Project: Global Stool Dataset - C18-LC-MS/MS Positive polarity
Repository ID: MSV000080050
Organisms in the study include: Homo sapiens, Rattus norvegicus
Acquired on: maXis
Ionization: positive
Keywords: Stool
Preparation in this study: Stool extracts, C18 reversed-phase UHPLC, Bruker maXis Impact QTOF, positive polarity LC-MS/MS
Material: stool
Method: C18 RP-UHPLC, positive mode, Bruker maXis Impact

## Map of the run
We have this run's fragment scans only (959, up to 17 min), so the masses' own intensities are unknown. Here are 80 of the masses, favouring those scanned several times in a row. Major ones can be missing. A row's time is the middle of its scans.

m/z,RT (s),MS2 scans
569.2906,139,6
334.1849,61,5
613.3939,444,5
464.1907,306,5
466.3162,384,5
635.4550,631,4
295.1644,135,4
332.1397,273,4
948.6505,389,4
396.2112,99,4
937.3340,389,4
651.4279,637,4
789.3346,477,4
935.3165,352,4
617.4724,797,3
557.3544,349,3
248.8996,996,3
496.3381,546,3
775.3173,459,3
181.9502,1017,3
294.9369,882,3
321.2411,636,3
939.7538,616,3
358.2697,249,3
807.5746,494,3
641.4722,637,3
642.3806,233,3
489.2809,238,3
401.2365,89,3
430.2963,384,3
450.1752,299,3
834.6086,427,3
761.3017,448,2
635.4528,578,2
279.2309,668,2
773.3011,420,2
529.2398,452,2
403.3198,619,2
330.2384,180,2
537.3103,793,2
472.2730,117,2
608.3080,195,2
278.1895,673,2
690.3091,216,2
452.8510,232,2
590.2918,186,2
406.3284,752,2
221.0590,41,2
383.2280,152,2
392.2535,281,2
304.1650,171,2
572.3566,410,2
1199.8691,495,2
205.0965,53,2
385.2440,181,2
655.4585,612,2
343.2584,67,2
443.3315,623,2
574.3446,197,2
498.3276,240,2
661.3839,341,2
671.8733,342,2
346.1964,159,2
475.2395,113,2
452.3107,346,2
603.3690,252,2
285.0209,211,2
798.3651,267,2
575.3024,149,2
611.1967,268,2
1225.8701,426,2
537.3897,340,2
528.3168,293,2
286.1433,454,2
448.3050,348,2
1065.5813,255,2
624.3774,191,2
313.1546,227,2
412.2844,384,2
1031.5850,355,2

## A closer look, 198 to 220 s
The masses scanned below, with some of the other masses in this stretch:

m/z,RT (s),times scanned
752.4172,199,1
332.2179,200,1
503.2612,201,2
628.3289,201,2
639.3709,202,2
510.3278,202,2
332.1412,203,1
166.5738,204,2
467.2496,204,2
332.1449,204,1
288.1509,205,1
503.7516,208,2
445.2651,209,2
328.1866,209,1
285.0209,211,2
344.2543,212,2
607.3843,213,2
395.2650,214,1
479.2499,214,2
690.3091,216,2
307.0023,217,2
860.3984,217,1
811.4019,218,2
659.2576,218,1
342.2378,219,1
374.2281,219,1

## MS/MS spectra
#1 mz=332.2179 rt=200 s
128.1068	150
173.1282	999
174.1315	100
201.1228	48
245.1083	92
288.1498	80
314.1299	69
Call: Ion formula probably C15H30N3O5+. This scan alone may not settle the call. (p = 0.79).
Peak formulas, by exact mass: 128.1068 = C7H14NO+ | 173.1282 = C8H17N2O2+ | 201.1228 = C9H17N2O3+
Possible structures for C15H29N3O5 [M+H]+ (probability): Ser-Leu-Leu, CC(C)CC(NC(=O)C(CC(C)C)NC(=O)C(N)CO)C(=O)O 0.11 | Thr-Val-Leu, CC(C)CC(NC(=O)C(NC(=O)C(N)C(C)O)C(C)C)C(=O)O 0.07 | Ser-Ile-Ile, CCC(C)C(NC(=O)C(NC(=O)C(N)CO)C(C)CC)C(=O)O 0.07 | Ser-Ile-Leu, CCC(C)C(NC(=O)C(N)CO)C(=O)NC(CC(C)C)C(=O)O 0.05 | Ser-Leu-Ile, CCC(C)C(NC(=O)C(CC(C)C)NC(=O)C(N)CO)C(=O)O 0.04 | not listed 0.66

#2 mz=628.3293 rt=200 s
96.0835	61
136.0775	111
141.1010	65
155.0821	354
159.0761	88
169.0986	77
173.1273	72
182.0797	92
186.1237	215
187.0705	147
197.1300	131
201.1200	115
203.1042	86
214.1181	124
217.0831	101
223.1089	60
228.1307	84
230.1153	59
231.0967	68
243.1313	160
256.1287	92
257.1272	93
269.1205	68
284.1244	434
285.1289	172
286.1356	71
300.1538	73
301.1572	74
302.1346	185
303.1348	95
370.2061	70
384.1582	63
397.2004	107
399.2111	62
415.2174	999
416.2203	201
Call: Likely formula C27H45N7O10 ([M+H]+, ion C27H46N7O10+). (p = 0.93).
Peak formulas, by exact mass: 141.1010 = C7H13N2O+ | 155.0821 = C7H11N2O2+ | 159.0761 = C6H11N2O3+ | 173.1273 = C8H17N2O2+ | 186.1237 = C8H16N3O2+ | 187.0705 = C7H11N2O4+ | 203.1042 = C9H11N6+ | 214.1181 = C9H16N3O3+ | 217.0831 = C9H9N6O+ | 228.1307 = C5H18N5O5+ | 230.1153 = C10H12N7+ | 243.1313 = C9H17N5O3+• | 257.1272 = C15H17N2O2+ | 286.1356 = C7H20N5O7+ | 301.1572 = C22H21O+ | 384.1582 = C13H26N3O10+ | 399.2111 = C19H31N2O7+ | 415.2174 = C18H31N4O7+
Possible structures for C27H45N7O10 [M+H]+ (probability): CCC(C)C(NC(=O)C(CCC(=O)O)NC(=O)CNC(=O)C1CCCN1C(=O)C(NC(=O)C(N)CC(N)=O)C(C)C)C(=O)O (in silico) 0.08 | CC(C)CC(NC(=O)C(CCC(=O)O)NC(=O)CNC(=O)C1CCCN1C(=O)C(NC(=O)C(N)CC(N)=O)C(C)C)C(=O)O (in silico) 0.03 | not listed 0.89

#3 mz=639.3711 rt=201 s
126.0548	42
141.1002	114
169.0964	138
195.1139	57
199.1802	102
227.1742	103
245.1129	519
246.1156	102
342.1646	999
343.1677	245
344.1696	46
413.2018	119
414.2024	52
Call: Likely formula C30H50N6O9 ([M+H]+, ion C30H51N6O9+). (p = 0.95).
Peak formulas, by exact mass: 126.0548 = C6H8NO2+ | 169.0964 = C8H13N2O2+ | 199.1802 = C11H23N2O+ | 227.1742 = C12H23N2O2+ | 342.1646 = C15H24N3O6+ | 413.2018 = C18H29N4O7+

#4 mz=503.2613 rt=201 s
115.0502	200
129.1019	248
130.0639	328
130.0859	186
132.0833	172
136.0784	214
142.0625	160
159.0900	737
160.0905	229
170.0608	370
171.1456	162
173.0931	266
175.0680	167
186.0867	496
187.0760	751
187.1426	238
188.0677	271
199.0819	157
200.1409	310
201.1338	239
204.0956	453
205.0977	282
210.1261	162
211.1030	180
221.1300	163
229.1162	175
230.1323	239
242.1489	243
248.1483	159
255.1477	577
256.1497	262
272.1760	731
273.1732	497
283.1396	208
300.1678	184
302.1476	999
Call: Likely formula C24H34N6O6 ([M+H]+, ion C24H35N6O6+). This scan alone may not settle the call. (p = 0.92).
Peak formulas, by exact mass: 115.0502 = C4H7N2O2+ | 129.1019 = C6H13N2O+ | 130.0639 = C9H8N+ | 130.0859 = C6H12NO2+ | 170.0608 = C11H8NO+ | 173.0931 = C10H11N3+• | 186.0867 = C7H12N3O3+ | 187.0760 = C12H11O2+ | 199.0819 = C7H11N4O3+ | 201.1338 = C8H17N4O2+ | 205.0977 = C11H13N2O2+ | 210.1261 = C15H16N+ | 211.1030 = C5H15N4O5+ | 242.1489 = C11H20N3O3+ | 255.1477 = C16H19N2O+ | 272.1760 = C16H22N3O+ | 273.1732 = C17H23NO2+• | 283.1396 = C12H19N4O4+
Possible structures for C24H34N6O6 [M+H]+ (probability): CC(C)CC(NC(=O)C(N)Cc1c[nH]c2ccccc12)C(=O)NC(CCC(N)=O)C(=O)NCC(=O)O (in silico) 0.13 | CCC(C)C(NC(=O)C(N)Cc1c[nH]c2ccccc12)C(=O)NC(CCC(N)=O)C(=O)NCC(=O)O (in silico) 0.05 | not listed 0.82

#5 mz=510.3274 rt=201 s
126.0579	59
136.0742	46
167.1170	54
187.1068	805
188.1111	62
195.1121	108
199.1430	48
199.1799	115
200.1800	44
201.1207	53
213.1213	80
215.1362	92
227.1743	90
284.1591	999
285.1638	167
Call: Likely formula C25H43N5O6 ([M+H]+, ion C25H44N5O6+). (p = 0.89).
Peak formulas, by exact mass: 167.1170 = C9H15N2O+ | 187.1068 = C8H15N2O3+ | 195.1121 = C10H15N2O2+ | 199.1430 = C10H19N2O2+ | 199.1799 = C11H23N2O+ | 227.1743 = C12H23N2O2+ | 284.1591 = C13H22N3O4+
Possible structures for C25H43N5O6 [M+H]+ (probability): CCC(C)C(N)C(=O)NC(C(=O)N1CCCC1C(=O)N1CCCC1C(=O)NC(C)C(=O)O)C(C)CC (in silico) 0.04 | CC(C)CC(N)C(=O)NC(CC(C)C)C(=O)N1CCCC1C(=O)N1CCCC1C(=O)NC(C)C(=O)O (in silico) 0.04 | CCC(C)C(NC(=O)C(N)CC(C)C)C(=O)N1CCCC1C(=O)N1CCCC1C(=O)NC(C)C(=O)O (in silico) 0.04 | not listed 0.88

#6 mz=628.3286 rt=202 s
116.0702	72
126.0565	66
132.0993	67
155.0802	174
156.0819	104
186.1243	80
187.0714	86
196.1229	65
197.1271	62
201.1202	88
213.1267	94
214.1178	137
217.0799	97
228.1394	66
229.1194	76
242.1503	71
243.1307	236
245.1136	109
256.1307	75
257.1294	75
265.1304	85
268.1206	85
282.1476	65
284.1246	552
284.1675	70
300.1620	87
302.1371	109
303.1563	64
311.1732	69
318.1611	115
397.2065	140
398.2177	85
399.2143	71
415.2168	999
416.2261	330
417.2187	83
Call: Likely formula C27H45N7O10 ([M+H]+, ion C27H46N7O10+). This scan alone may not settle the call. (p = 0.91).
Peak formulas, by exact mass: 116.0702 = C5H10NO2+ | 155.0802 = C7H11N2O2+ | 197.1271 = C10H17N2O2+ | 213.1267 = C15H17O+ | 214.1178 = C9H16N3O3+ | 242.1503 = C11H20N3O3+ | 243.1307 = C6H19N4O6+ | 257.1294 = C15H17N2O2+ | 282.1476 = C18H20NO2+ | 284.1675 = C7H22N7O5+ | 300.1620 = C7H22N7O6+ | 398.2177 = C20H32NO7+ | 415.2168 = C18H31N4O7+

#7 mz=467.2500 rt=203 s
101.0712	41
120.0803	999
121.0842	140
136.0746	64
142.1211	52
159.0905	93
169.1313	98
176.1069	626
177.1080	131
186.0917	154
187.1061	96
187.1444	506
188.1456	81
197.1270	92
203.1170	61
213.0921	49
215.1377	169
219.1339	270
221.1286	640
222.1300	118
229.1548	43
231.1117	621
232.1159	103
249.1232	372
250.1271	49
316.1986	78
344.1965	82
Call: Likely formula C22H34N4O7 ([M+H]+, ion C22H35N4O7+). (p = 0.98). Likely class: Polypeptides.
Peak formulas, by exact mass: 101.0712 = C4H9N2O+ | 120.0803 = C8H10N+ | 136.0746 = C8H10NO+ | 159.0905 = C10H11N2+ | 176.1069 = C11H14NO+ | 186.0917 = C12H12NO+ | 187.1061 = C8H15N2O3+ | 187.1444 = C9H19N2O2+ | 197.1270 = C10H17N2O2+ | 203.1170 = C12H15N2O+ | 215.1377 = C10H19N2O3+ | 219.1339 = C9H19N2O4+ | 221.1286 = C12H17N2O2+ | 229.1548 = C11H21N2O3+ | 231.1117 = C13H15N2O2+ | 249.1232 = C13H17N2O3+ | 344.1965 = C19H26N3O3+
Possible structures for C22H34N4O7 [M+H]+ (probability): CC(C)CC(NC(=O)C(NC(=O)C(N)Cc1ccccc1)C(C)O)C(=O)NC(CO)C(=O)O (in silico) 0.16 | CCC(C)C(NC(=O)C(NC(=O)C(N)Cc1ccccc1)C(C)O)C(=O)NC(CO)C(=O)O (in silico) 0.07 | not listed 0.77

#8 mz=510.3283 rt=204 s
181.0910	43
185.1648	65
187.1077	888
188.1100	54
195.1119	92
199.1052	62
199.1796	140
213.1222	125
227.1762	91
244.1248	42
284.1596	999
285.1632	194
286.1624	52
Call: Ion formula probably C25H44N5O6+. (p = 0.52).
Peak formulas, by exact mass: 185.1648 = C10H21N2O+ | 187.1077 = C8H15N2O3+ | 195.1119 = C10H15N2O2+ | 199.1796 = C11H23N2O+ | 213.1222 = C10H17N2O3+ | 227.1762 = C12H23N2O2+ | 244.1248 = C5H18N5O6+ | 284.1596 = C13H22N3O4+

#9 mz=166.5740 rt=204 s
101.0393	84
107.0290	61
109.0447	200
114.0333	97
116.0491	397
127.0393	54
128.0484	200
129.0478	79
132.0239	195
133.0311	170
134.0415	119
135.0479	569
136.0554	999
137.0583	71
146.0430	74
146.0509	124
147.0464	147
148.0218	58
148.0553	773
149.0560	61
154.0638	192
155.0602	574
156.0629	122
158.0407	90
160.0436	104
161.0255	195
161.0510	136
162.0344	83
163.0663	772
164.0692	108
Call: Formula: undetermined. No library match.

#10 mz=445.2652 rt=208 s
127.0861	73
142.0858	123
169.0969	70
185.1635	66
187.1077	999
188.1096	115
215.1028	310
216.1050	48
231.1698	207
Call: Likely formula C20H36N4O7 ([M+H]+, ion C20H37N4O7+). (p = 0.97).
Peak formulas, by exact mass: 127.0861 = C6H11N2O+ | 142.0858 = C7H12NO2+ | 169.0969 = C8H13N2O2+ | 185.1635 = C10H21N2O+ | 187.1077 = C8H15N2O3+ | 215.1028 = C9H15N2O4+ | 231.1698 = C11H23N2O3+
Possible structures for C20H36N4O7 [M+H]+ (probability): CC(C)CC(NC(=O)C(NC(=O)C(N)CC(=O)O)C(C)C)C(=O)NC(C(=O)O)C(C)C (in silico) 0.16 | CCC(C)C(NC(=O)C(NC(=O)C(N)CC(=O)O)C(C)C)C(=O)NC(C(=O)O)C(C)C (in silico) 0.05 | not listed 0.79

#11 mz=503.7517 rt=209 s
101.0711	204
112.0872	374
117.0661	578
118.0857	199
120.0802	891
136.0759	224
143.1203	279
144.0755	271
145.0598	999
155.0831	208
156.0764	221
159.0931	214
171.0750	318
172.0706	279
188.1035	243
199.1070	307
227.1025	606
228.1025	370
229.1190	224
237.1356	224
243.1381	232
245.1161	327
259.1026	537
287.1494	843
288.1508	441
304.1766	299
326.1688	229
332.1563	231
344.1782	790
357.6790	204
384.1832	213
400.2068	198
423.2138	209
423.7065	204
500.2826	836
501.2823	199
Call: Small ions: 172.0706 C6H10N3O3+, 145.0598 C5H9N2O3+, 144.0755 C5H10N3O2+, 136.0759 C8H10NO+, 120.0802 C8H10N+, 118.0857 C5H12NO2+, 101.0711 C4H9N2O+. Possible markers: 136.0759 (tyrosine immonium), 120.0802 (phenylalanine immonium). Formula: undetermined. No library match.

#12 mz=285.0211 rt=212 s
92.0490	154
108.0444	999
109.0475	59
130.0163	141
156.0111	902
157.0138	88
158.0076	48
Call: Best structure, with high confidence: Sulfachloropyridazine, Nc1ccc(S(=O)(=O)Nc2ccc(Cl)nn2)cc1 (C10H9ClN4O2S, [M+H]+). (p = 0.90).
Peak formulas, by exact mass: 92.0490 = C6H6N+ (*c1ccc(N)cc1) | 108.0444 = C6H6NO+ | 130.0163 = C4H5ClN3+ (*Nc1ccc(Cl)nn1) | 156.0111 = C6H6NO2S+ (*S(=O)(=O)c1ccc(N)cc1)
Possible structures for C10H9ClN4O2S [M+H]+ (probability): Sulfachloropyridazine, Nc1ccc(S(=O)(=O)Nc2ccc(Cl)nn2)cc1 0.90 | Sulfaclozine, Nc1ccc(S(=O)(=O)Nc2cncc(Cl)n2)cc1 0.04 | not listed 0.06

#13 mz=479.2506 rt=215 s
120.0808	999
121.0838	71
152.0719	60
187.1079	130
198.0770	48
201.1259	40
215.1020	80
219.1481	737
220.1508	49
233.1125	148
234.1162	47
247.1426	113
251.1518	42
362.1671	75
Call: Likely formula C23H34N4O7 ([M+H]+, ion C23H35N4O7+). (p = 0.94).
Peak formulas, by exact mass: 120.0808 = C8H10N+ | 187.1079 = C8H15N2O3+ | 198.0770 = C9H12NO4+ | 201.1259 = C14H17O+ | 215.1020 = C9H15N2O4+ | 219.1481 = C13H19N2O+ | 233.1125 = C9H17N2O5+ | 247.1426 = C14H19N2O2+ | 251.1518 = C17H19N2+
Possible structures for C23H34N4O7 [M+H]+ (probability): CC(C)C(NC(=O)C(CC(=O)O)NC(=O)C(NC(=O)C(N)Cc1ccccc1)C(C)C)C(=O)O (in silico) 0.21 | not listed 0.79

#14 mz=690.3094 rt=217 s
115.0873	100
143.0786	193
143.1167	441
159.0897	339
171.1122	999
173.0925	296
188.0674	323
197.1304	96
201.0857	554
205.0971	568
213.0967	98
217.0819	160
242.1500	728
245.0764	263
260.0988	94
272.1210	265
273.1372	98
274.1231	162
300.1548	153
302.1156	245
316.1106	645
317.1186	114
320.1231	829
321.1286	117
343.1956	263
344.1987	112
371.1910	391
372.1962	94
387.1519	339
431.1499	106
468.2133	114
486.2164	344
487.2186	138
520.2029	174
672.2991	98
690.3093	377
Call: Likely formula C31H43N7O11 ([M+H]+, ion C31H44N7O11+). (p = 0.96).
Peak formulas, by exact mass: 115.0873 = C5H11N2O+ | 143.1167 = C7H15N2O+ | 171.1122 = C8H15N2O2+ | 173.0925 = C7H13N2O3+ | 201.0857 = C8H13N2O4+ | 205.0971 = C11H13N2O2+ | 242.1500 = C11H20N3O3+ | 273.1372 = C19H17N2+ | 431.1499 = C15H23N6O9+ | 672.2991 = C31H42N7O10+ | 690.3093 = C31H44N7O11+ (precursor)
Possible structures for C31H43N7O11 [M+H]+ (probability): CC(NC(=O)C(C)NC(=O)C(N)C(C)C)C(=O)NC(CCC(=O)O)C(=O)NC(CC(=O)O)C(=O)NC(Cc1c[nH]c2ccccc12)C(=O)O (in silico) 0.11 | not listed 0.89

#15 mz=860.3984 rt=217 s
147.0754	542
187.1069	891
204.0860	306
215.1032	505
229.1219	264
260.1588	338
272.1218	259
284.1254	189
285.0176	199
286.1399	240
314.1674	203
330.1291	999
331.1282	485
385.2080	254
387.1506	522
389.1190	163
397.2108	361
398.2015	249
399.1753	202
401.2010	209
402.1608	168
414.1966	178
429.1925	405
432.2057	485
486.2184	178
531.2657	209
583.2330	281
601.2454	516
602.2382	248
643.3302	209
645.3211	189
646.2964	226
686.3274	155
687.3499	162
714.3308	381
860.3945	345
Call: Small ions: 147.0754 C5H11N2O3+. Formula: undetermined. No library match.

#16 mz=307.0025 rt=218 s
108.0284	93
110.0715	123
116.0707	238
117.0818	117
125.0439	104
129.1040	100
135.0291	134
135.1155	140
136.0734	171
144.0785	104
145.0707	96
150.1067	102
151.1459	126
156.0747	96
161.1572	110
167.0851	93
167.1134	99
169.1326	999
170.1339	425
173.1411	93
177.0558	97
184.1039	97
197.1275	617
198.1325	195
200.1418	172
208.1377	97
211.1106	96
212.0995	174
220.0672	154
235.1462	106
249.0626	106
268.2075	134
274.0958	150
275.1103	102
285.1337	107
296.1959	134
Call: Composition C10H9ClN4NaO2S+; not identified further. Another ion of the same compound would help confirm this. Some main peaks are unassigned, so the spectrum may be mixed.

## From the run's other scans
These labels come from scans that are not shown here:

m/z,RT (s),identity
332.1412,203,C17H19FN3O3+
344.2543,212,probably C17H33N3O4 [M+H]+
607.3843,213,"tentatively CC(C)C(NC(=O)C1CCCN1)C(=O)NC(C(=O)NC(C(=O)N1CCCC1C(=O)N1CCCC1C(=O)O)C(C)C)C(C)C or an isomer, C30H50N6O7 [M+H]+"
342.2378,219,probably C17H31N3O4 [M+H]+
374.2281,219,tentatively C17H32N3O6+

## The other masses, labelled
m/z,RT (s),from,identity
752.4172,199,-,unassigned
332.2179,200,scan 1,tentatively C15H30N3O5+
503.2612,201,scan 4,probably C24H34N6O6 [M+H]+
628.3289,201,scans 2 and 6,probably C27H45N7O10 [M+H]+
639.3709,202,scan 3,probably C30H50N6O9 [M+H]+
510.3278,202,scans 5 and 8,probably C25H43N5O6 [M+H]+
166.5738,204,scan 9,unassigned
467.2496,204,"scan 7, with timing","probably C22H34N4O7 [M+H]+, though it may just be [M+Na]+ of the molecule that gives 445.2651 (C20H36N4O7)"
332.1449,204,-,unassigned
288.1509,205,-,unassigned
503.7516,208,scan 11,unassigned
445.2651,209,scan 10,probably C20H36N4O7 [M+H]+
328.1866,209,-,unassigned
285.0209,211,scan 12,"Sulfachloropyridazine, C10H9ClN4O2S [M+H]+, often an added standard"
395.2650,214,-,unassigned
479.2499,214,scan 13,probably C23H34N4O7 [M+H]+
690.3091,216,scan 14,probably C31H43N7O11 [M+H]+
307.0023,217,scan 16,probably C10H9ClN4NaO2S+ (the spectrum may be mixed)
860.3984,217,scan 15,unassigned
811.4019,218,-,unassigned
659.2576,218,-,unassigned